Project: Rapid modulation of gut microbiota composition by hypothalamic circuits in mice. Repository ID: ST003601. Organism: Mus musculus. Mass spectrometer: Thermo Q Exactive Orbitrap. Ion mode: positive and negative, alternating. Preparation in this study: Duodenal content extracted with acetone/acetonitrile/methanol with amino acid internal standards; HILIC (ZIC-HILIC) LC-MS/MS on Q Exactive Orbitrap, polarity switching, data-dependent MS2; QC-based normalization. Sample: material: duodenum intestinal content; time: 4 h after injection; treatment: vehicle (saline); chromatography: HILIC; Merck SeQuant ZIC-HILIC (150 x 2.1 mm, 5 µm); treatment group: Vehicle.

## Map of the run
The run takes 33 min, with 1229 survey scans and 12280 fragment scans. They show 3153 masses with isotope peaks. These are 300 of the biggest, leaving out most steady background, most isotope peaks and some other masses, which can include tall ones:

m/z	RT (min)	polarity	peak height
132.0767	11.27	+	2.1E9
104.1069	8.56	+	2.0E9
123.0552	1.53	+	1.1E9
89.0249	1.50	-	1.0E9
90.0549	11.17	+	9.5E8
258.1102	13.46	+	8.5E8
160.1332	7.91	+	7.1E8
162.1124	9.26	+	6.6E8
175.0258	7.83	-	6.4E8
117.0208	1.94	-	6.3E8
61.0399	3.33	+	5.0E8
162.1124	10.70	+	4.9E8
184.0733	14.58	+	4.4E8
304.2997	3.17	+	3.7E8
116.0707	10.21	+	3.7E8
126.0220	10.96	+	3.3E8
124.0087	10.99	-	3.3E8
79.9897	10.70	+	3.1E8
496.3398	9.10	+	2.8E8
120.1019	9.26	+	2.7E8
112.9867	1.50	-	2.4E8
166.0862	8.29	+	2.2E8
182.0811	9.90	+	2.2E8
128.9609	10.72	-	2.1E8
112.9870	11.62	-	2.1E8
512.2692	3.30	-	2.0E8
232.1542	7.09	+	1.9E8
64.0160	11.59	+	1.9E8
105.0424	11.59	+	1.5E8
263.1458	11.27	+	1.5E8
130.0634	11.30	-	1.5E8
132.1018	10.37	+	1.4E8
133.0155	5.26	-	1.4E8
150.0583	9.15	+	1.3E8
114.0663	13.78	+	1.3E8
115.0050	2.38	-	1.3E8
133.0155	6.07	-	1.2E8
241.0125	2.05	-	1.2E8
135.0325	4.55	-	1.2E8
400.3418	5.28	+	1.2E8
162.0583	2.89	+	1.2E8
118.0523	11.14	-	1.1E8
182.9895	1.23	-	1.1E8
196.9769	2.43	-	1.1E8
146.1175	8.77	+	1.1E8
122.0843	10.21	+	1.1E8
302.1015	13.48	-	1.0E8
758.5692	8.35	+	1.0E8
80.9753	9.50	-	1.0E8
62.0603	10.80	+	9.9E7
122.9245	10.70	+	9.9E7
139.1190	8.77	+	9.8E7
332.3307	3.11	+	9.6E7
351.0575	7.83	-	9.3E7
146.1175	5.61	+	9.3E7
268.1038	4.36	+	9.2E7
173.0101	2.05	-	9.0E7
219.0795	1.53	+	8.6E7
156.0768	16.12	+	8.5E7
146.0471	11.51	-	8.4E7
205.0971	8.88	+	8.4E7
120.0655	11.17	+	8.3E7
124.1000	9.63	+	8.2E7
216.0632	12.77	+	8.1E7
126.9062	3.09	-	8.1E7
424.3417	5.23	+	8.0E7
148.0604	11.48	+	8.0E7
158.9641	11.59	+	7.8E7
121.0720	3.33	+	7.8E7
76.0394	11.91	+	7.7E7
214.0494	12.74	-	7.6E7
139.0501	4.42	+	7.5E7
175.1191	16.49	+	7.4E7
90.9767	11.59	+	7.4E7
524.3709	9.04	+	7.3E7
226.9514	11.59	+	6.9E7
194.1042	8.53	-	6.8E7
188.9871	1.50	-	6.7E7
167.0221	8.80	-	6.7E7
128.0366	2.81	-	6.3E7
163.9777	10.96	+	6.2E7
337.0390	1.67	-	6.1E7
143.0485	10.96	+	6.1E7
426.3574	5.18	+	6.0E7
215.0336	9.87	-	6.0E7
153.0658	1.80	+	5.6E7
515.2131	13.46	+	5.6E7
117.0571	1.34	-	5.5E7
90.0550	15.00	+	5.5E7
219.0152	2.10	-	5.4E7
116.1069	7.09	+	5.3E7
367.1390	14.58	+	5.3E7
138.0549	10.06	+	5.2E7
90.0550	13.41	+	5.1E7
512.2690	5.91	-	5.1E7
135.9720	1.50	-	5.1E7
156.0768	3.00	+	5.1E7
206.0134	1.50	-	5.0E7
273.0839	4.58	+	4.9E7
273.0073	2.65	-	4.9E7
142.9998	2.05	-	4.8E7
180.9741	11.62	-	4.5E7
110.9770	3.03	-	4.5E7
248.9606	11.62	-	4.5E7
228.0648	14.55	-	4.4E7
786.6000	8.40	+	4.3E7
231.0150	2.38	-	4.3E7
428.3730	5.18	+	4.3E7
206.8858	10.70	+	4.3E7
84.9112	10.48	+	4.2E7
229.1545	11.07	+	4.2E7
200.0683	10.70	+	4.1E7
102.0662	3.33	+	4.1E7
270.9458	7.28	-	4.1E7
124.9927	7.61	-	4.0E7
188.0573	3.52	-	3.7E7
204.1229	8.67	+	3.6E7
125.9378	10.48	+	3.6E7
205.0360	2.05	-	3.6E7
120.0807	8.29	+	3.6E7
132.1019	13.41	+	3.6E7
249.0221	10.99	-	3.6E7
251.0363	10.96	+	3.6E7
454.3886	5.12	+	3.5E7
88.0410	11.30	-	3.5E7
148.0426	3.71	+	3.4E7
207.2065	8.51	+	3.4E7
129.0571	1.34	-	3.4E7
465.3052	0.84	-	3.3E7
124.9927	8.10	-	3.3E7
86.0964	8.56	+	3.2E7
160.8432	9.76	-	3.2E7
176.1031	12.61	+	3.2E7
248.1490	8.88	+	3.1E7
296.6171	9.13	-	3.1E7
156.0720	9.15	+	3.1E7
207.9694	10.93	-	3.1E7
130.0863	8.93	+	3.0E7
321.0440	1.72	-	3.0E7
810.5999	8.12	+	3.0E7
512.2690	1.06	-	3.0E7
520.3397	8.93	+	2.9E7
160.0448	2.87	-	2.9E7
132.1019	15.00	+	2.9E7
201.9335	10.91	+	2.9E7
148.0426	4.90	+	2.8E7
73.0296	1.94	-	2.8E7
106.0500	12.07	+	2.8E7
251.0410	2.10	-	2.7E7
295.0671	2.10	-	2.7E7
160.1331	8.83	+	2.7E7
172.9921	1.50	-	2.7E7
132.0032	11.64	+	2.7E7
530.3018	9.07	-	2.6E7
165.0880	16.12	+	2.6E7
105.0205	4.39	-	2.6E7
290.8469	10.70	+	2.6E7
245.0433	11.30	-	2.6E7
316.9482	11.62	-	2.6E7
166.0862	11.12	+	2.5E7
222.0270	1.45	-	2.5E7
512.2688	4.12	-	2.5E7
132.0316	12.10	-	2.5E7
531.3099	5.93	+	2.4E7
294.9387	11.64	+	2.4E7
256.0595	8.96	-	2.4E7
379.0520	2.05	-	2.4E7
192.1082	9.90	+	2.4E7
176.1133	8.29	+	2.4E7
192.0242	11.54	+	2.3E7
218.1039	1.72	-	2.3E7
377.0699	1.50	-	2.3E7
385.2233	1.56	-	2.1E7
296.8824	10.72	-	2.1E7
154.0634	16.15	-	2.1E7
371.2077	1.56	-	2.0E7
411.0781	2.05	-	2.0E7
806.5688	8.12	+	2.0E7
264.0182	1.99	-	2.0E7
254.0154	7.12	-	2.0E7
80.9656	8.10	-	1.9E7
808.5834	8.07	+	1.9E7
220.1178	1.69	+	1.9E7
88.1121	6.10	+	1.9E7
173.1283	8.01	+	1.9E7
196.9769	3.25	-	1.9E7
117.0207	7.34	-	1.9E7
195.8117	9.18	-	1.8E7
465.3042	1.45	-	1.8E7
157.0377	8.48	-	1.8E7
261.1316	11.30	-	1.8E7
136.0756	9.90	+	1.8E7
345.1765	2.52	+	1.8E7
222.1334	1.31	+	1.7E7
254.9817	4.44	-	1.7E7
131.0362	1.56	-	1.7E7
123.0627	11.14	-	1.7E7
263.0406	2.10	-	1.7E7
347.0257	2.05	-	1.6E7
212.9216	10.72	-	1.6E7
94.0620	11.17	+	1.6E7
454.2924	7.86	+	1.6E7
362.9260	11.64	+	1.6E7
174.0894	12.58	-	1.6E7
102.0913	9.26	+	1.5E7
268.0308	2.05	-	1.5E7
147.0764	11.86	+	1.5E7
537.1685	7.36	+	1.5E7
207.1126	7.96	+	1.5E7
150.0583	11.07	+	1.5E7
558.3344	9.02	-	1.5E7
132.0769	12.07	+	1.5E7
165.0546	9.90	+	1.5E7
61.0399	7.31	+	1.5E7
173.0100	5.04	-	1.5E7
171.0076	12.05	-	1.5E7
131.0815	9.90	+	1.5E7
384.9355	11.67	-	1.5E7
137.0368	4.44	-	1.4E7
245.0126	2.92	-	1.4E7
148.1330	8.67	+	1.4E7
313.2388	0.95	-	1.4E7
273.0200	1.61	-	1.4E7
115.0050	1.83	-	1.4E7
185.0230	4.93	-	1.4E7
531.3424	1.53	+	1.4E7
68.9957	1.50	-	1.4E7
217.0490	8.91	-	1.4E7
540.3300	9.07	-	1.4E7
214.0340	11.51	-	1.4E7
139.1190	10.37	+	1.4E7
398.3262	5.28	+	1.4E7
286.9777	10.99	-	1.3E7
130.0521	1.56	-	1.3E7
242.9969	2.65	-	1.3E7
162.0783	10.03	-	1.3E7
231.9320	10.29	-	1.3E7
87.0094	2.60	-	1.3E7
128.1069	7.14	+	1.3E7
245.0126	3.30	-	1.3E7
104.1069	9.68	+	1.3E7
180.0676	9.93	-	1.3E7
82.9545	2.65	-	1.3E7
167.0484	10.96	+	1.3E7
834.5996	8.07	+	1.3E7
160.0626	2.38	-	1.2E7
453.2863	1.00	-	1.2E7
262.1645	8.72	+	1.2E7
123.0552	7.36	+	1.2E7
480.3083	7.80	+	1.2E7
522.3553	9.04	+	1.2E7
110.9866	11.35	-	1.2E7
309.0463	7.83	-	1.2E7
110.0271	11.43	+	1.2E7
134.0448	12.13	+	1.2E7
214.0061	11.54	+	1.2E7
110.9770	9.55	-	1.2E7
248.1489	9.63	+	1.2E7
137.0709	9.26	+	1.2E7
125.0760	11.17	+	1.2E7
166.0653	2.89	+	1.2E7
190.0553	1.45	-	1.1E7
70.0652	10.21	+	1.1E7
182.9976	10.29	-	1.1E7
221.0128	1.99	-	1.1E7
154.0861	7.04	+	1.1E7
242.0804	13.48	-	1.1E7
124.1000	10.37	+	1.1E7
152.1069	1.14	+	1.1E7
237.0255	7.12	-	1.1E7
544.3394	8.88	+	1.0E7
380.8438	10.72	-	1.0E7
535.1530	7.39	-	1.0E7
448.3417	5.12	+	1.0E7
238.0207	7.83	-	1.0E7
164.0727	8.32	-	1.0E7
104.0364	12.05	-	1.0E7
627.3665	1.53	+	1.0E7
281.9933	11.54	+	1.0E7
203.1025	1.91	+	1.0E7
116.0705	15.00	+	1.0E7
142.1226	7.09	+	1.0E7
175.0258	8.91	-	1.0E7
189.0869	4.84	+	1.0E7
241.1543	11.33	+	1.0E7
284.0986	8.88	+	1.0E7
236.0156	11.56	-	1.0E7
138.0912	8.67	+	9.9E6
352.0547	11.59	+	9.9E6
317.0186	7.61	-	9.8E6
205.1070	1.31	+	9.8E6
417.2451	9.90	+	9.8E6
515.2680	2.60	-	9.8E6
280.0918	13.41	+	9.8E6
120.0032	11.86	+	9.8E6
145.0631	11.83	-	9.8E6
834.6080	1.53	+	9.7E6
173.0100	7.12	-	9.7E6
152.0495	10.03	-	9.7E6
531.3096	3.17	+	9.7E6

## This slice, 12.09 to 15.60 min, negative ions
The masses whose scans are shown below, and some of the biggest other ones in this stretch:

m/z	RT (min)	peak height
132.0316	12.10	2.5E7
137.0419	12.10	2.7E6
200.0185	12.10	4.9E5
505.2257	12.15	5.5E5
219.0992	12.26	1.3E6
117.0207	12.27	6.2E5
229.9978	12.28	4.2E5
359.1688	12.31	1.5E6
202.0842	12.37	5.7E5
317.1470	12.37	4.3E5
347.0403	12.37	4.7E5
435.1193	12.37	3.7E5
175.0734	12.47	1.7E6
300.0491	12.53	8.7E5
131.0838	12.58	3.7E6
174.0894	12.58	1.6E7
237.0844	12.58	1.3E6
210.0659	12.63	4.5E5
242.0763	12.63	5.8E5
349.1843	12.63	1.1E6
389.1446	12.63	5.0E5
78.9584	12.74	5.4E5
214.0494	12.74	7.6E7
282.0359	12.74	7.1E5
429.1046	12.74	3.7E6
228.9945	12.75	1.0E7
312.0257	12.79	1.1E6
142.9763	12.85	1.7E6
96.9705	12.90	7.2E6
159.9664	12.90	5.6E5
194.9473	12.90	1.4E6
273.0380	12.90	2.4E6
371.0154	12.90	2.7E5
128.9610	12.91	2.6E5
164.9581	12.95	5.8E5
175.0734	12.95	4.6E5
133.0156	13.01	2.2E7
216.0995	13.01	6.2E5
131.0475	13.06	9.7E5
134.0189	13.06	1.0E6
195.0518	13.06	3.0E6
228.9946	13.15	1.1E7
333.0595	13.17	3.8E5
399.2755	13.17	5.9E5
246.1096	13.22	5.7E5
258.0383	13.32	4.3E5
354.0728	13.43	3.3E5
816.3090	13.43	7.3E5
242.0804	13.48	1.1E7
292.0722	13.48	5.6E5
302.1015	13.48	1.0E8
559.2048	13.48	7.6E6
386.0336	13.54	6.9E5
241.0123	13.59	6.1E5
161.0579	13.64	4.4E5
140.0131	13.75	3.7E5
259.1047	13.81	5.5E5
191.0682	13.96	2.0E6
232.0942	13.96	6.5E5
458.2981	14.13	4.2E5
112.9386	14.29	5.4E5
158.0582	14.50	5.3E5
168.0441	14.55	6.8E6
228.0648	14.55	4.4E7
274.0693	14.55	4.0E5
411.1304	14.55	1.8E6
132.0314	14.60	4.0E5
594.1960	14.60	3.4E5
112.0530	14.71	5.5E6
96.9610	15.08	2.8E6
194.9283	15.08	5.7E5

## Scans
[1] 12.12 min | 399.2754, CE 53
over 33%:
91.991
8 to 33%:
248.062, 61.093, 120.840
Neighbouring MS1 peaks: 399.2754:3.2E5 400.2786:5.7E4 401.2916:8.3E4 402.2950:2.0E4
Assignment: Tentatively the lipid MG 18:2 (C21H38O4, [M+HCOO]-). (p = 0.52)

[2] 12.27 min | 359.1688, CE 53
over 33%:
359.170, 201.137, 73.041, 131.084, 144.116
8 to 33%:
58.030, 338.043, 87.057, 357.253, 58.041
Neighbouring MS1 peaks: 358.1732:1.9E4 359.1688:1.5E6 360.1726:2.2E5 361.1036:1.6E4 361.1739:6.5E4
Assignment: Tentative composition C13H23N6O6-. (p = 0.50).
Fragment ions:
  58.030: C2H4NO-
  73.041: C2H5N2O-
  87.057: C3H7N2O-
  359.170: C13H23N6O6- precursor

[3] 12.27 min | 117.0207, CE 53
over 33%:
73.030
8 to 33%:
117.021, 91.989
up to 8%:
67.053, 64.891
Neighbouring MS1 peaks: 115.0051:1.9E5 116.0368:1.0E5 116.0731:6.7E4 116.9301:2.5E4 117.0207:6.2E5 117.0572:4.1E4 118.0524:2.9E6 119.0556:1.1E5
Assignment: Ion formula C5HN4-; adduct and structure open. This ion alone may not settle the call.

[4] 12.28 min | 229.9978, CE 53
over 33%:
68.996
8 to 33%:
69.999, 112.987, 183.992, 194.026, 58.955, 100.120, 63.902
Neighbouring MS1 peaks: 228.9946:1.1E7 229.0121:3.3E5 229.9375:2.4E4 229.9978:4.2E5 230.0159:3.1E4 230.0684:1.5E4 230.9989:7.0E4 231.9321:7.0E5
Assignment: Tentative composition C4H3F6O4-. What was isolated is the M+1 isotope of that ion. (p = 0.50)

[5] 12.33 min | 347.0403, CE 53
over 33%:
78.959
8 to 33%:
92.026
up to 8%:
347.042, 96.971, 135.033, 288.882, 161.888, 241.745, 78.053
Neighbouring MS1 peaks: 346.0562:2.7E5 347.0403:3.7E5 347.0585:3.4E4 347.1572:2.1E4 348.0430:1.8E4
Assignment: Likely Inosine-5'-monophosphate, O=c1nc[nH]c2c1ncn2C1OC(COP(=O)(O)O)C(O)C1O or a close isomer (C10H13N4O8P, [M-H]-). (p = 0.83).
Fragment ions:
  78.959: O3P-
  96.971: H2O4P-
  347.042: C10H12N4O8P- precursor
Chance of each structure for C10H13N4O8P [M-H]-:
  Inosine-5'-monophosphate, O=c1nc[nH]c2c1ncn2C1OC(COP(=O)(O)O)C(O)C1O 0.32
  Inosine 2'-phosphate, O=c1nc[nH]c2c1ncn2C1OC(CO)C(O)C1OP(=O)(O)O 0.05
  inosine 3'-monophosphate, O=P(O)(O)OC1C(CO)OC(n2cnc3c(O)ncnc32)C1O 0.04
  something else 0.59

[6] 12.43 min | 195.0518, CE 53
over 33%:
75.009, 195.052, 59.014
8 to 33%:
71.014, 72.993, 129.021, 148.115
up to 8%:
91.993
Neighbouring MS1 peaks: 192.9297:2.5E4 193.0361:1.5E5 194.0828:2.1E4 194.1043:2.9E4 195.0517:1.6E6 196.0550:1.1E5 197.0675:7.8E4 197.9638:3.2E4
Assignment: Ion formula C6H11O7-; adduct and structure open. (p = 0.92).
Fragment ions:
  59.014: C2H3O2-
  71.014: C3H3O2-
  72.993: C2HO3-
  75.009: C2H3O3-
  195.052: C6H11O7- precursor

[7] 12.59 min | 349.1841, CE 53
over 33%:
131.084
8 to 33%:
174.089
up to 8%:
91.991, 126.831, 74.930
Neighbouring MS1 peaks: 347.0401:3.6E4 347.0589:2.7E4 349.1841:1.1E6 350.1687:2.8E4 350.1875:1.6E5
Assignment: Tentative composition C12H25N6O6-. Much of the strong signal is not assigned to this ion.

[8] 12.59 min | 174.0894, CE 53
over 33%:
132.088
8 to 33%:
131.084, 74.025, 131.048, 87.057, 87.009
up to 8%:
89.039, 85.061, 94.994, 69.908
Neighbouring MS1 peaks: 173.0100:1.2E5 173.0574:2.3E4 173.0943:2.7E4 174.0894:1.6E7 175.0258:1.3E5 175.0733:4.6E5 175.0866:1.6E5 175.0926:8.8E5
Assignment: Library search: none. No confident formula. Losses from the precursor: HNCO to 131.084. Fragments with one fitting formula: 74.025 C2H4NO2-.

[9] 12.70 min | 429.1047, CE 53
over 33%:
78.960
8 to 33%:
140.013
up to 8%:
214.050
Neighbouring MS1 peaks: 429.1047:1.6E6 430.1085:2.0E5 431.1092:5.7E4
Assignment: Ion formula C10H27N2O12P2-; adduct and structure open. (p = 0.97).
Fragment ions:
  78.960: O3P-
  214.050: C5H13NO6P-

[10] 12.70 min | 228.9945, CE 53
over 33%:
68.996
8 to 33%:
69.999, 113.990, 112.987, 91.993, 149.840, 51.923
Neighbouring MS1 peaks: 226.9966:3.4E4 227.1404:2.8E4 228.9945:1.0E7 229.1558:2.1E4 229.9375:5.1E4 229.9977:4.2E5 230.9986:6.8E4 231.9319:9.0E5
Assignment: Tentative composition C4H3F6O4-. A better scan would help confirm this. (p = 0.83).
Fragment ions:
  68.996: CF3-

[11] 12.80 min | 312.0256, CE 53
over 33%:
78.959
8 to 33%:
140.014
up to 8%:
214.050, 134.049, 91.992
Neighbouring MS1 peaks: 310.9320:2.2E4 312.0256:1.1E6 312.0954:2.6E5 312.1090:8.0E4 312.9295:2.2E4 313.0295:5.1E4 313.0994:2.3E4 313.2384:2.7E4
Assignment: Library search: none. Tentative formulas, best first: C5H16NO10P2-, score 0.76. Under C5H16NO10P2-: peaks explained: 214.050 C5H13NO6P-, 78.959 O3P-.

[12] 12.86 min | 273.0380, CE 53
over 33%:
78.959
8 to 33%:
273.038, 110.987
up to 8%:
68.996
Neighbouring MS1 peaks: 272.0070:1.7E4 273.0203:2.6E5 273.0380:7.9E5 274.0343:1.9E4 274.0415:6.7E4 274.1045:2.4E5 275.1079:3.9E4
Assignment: C7H14O9P-; most likely C7H15O9P as [M-H]-. No structure assigned. (p = 1.00).
Fragment ions:
  78.959: O3P-
  273.038: C7H14O9P- precursor
Chance of each structure for C7H15O9P [M-H]-:
  COP(=O)(O)OC1C(O)C(O)C(O)C(O)C1O 0.48
  COP(=O)(O)OC1OC(CO)C(O)C(O)C1O 0.09
  COC1C(O)C(O)C(O)C(O)C1OP(=O)(O)O 0.04
  something else 0.39

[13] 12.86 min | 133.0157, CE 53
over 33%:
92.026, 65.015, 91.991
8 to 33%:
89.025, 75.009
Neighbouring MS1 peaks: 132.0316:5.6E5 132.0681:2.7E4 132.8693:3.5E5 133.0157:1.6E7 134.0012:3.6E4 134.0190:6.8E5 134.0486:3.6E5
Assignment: Tentative composition C5HN4O-. Much of the strong signal is not assigned to this ion.

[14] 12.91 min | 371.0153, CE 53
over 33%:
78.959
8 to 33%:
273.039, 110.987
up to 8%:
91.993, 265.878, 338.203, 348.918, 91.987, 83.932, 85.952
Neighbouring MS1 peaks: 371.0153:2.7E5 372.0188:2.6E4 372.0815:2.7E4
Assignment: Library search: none. Tentative formulas, best first: C7H17O13P2-, score 0.44; C8H13N4O9P2-, score 0.09. Losses from the precursor: H3PO4 to 273.039.

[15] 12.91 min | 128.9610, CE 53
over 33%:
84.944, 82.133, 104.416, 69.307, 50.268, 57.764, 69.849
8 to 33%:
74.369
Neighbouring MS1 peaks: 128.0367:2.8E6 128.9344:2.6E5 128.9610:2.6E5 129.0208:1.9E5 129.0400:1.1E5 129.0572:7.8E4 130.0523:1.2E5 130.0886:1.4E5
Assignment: Likely inorganic or metal-containing ion. A better scan would help confirm this. (p = 0.78) The spectrum may be mixed.

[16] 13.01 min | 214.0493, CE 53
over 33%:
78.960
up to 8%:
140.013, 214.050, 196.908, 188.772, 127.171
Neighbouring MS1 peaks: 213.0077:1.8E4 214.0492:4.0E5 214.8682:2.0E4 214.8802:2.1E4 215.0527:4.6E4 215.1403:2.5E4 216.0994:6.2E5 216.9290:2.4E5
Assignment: [M-H]- of C5H14NO6P; best candidate, uncertain: glycerol-3-phosphoethanolamine, NCCOP(=O)(O)OCC(O)CO. A better scan would help confirm this. (p = 0.62).
Fragment ions:
  78.960: O3P-
  214.050: C5H13NO6P- precursor
Chance of each structure for C5H14NO6P [M-H]-:
  glycerol-3-phosphoethanolamine, NCCOP(=O)(O)OCC(O)CO 0.62
  something else 0.38

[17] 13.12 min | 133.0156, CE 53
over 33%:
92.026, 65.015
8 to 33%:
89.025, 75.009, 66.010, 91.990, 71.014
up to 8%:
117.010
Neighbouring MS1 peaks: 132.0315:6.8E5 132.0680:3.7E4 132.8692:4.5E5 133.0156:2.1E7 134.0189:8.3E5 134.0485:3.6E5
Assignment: Tentative composition C5HN4O-. Much of the strong signal is not assigned to this ion.

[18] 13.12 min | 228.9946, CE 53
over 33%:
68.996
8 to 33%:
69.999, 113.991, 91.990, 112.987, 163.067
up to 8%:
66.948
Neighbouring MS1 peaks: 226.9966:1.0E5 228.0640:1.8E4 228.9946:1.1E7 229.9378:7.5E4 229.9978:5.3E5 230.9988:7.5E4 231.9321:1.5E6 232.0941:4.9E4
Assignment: Tentative composition C4H3F6O4-. A better scan would help confirm this. (p = 0.83).
Fragment ions:
  68.996: CF3-

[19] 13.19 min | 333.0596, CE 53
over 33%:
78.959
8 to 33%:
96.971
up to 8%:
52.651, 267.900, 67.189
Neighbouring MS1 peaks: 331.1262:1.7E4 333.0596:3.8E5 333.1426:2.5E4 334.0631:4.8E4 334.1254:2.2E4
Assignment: Tentative composition C9H18O11P-. (p = 0.63).
Fragment ions:
  78.959: O3P-
Chance of each structure for C9H19O11P [M-H]-:
  Glycerylphosphoinositol, O=P(O)(OCC(O)CO)OC1C(O)C(O)C(O)C(O)C1O 0.35
  O=P(O)(O)OCC(CO)OC1OC(CO)C(O)C(O)C1O 0.05
  O=P(O)(O)OC1C(O)C(CO)OC(OCC(O)CO)C1O 0.03
  something else 0.57

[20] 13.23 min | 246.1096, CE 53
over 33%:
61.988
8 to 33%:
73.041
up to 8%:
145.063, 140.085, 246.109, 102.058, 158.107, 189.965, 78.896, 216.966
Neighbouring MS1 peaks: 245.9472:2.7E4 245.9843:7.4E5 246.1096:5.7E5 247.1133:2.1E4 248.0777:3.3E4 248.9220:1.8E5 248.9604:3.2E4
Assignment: Ion formula C9H16N3O5-; adduct and structure open. (p = 0.98).
Fragment ions:
  73.041: C2H5N2O-
  246.109: C9H16N3O5- precursor

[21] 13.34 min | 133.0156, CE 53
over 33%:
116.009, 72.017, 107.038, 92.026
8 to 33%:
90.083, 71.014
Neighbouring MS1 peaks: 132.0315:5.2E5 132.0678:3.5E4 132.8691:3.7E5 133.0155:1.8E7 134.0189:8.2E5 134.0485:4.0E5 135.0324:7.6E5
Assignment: Tentative composition C5HN4O-. A better scan would help confirm this. Much of the strong signal is not assigned to this ion.

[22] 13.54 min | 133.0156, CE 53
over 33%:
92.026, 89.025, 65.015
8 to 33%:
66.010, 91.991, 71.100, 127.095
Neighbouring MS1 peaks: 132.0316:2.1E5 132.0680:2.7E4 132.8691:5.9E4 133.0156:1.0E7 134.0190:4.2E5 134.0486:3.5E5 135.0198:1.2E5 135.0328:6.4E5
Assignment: Tentative composition C5HN4O-. Much of the strong signal is not assigned to this ion.

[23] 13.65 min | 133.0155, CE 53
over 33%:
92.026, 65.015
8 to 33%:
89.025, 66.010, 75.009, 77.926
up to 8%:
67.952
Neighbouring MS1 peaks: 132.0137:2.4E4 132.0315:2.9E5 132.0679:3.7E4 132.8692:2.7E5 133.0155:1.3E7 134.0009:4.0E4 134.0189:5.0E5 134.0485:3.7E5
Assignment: Tentative composition C5HN4O-. Much of the strong signal is not assigned to this ion.

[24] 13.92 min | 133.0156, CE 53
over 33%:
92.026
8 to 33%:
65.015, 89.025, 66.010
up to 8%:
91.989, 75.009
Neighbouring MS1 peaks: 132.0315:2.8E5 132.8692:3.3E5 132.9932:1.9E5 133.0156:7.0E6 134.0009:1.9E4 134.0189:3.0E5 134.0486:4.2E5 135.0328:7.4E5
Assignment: Tentative composition C5HN4O-. Much of the strong signal is not assigned to this ion.

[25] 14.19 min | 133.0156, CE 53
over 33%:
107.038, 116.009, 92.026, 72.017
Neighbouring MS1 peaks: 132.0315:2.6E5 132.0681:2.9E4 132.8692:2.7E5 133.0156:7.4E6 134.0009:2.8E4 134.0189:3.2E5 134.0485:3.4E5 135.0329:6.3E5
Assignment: Tentative composition C5HN4O-. A better scan would help confirm this. Much of the strong signal is not assigned to this ion.

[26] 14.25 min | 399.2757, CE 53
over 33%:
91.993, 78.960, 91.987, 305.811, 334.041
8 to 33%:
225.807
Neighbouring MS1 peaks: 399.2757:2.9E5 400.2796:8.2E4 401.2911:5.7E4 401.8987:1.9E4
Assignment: Tentative composition C22H39O6-. A better scan would help confirm this. Much of the strong signal is not assigned to this ion.

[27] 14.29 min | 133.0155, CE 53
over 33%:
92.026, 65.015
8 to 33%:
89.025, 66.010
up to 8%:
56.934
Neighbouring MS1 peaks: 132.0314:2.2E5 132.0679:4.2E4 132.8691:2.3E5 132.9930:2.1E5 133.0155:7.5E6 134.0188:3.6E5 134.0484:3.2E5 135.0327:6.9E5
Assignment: Tentative composition C5HN4O-. Much of the strong signal is not assigned to this ion.

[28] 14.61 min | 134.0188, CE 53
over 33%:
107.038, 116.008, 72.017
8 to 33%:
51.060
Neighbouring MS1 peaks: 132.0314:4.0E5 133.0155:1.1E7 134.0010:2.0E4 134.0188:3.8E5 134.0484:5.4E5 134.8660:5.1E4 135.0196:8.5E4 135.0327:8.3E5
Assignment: Tentative composition C5HN4O-. What was isolated is the M+1 isotope of that ion. The spectrum may be mixed.

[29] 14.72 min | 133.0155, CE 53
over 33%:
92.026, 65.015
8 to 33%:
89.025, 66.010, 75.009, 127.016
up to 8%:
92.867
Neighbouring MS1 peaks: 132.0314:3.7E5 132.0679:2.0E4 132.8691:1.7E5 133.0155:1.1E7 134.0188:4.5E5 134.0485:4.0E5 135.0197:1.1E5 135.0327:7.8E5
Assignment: Tentative composition C5HN4O-. Much of the strong signal is not assigned to this ion.

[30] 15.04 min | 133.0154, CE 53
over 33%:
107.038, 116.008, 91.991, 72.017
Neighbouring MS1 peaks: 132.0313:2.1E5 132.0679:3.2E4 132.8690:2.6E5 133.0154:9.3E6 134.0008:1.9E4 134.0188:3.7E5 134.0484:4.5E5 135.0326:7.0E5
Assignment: Tentative composition C5HN4O-. A better scan would help confirm this. Much of the strong signal is not assigned to this ion.

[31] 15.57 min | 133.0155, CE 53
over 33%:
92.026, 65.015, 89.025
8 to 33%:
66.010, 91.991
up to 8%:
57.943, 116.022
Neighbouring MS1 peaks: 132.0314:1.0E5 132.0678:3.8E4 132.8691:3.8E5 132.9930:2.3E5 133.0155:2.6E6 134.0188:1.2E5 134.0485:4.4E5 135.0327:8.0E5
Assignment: Tentative composition C5HN4O-. Much of the strong signal is not assigned to this ion.

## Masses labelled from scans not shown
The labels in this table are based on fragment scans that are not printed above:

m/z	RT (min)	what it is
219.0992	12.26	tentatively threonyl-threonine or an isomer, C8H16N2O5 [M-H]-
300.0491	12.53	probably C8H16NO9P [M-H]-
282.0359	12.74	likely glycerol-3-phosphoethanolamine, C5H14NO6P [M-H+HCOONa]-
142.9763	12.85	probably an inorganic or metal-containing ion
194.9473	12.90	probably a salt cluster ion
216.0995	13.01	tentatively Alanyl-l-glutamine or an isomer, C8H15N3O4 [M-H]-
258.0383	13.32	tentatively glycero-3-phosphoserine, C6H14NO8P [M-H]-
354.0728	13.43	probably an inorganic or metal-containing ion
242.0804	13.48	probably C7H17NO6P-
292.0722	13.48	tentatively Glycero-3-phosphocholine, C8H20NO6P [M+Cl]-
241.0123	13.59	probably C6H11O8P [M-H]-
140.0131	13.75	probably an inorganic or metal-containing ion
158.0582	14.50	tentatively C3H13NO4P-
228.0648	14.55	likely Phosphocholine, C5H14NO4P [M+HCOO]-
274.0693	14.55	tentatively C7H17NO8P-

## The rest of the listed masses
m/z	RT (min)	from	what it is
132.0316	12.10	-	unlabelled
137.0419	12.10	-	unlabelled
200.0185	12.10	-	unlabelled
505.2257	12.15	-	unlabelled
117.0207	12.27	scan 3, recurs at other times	probably C5HN4- (perhaps background, or a peak's tail)
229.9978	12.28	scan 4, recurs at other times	perhaps an isotope peak of C4H3F6O4- (perhaps background, or a peak's tail)
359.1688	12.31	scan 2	tentatively C13H23N6O6-
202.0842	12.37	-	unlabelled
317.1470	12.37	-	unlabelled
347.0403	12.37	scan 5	likely Inosine-5'-monophosphate or an isomer, C10H13N4O8P [M-H]-
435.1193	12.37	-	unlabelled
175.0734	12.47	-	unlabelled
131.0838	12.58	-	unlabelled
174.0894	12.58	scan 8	unlabelled
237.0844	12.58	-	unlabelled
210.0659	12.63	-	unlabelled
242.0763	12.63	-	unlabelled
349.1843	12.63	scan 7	tentatively C12H25N6O6- (the spectrum may be mixed)
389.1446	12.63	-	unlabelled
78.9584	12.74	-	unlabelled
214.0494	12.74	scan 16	tentatively glycerol-3-phosphoethanolamine, C5H14NO6P [M-H]-
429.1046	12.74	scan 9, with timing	probably [2M-H]- of the molecule that gives 282.0359 (likely glycerol-3-phosphoethanolamine)
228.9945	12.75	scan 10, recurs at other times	tentatively C4H3F6O4- (perhaps background, or a peak's tail)
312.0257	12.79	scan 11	unlabelled
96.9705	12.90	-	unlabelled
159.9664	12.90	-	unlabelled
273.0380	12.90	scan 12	probably C7H15O9P [M-H]-
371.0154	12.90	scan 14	unlabelled
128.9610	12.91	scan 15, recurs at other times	probably an inorganic or metal-containing ion (perhaps background, or a peak's tail)
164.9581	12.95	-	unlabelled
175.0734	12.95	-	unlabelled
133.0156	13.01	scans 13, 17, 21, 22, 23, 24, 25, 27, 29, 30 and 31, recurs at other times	tentatively C5HN4O- (the spectrum may be mixed) (perhaps background, or a peak's tail)
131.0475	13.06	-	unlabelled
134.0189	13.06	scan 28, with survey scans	probably an isotope peak of 133.0156
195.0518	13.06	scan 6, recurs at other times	C6H11O7- (perhaps background, or a peak's tail)
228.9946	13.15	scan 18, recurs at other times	tentatively C4H3F6O4- (perhaps background, or a peak's tail)
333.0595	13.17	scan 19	tentatively C9H18O11P-
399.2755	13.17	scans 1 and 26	tentatively MG 18:2, C21H38O4 [M+HCOO]-
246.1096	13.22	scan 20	C9H16N3O5-
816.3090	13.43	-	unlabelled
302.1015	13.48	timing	probably [M+HCOO]- of the molecule that gives 292.0722 (tentatively Glycero-3-phosphocholine)
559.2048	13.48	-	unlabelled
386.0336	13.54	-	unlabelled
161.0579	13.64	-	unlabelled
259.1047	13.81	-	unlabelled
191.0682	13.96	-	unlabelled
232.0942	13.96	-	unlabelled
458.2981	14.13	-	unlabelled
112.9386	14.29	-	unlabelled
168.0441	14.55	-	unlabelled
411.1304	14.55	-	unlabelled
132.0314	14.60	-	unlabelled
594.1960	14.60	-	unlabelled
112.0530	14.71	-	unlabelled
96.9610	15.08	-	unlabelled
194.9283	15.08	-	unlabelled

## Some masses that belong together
- At 12.74 min, 2 masses probably come from one molecule, likely glycerol-3-phosphoethanolamine (C5H14NO6P): 282.0359 [M-H+HCOONa]- and 429.1046 [2M-H]-.
- At 13.48 min, 2 masses probably come from one molecule, tentatively Glycero-3-phosphocholine (C8H20NO6P): 292.0722 [M+Cl]- and 302.1015 [M+HCOO]-.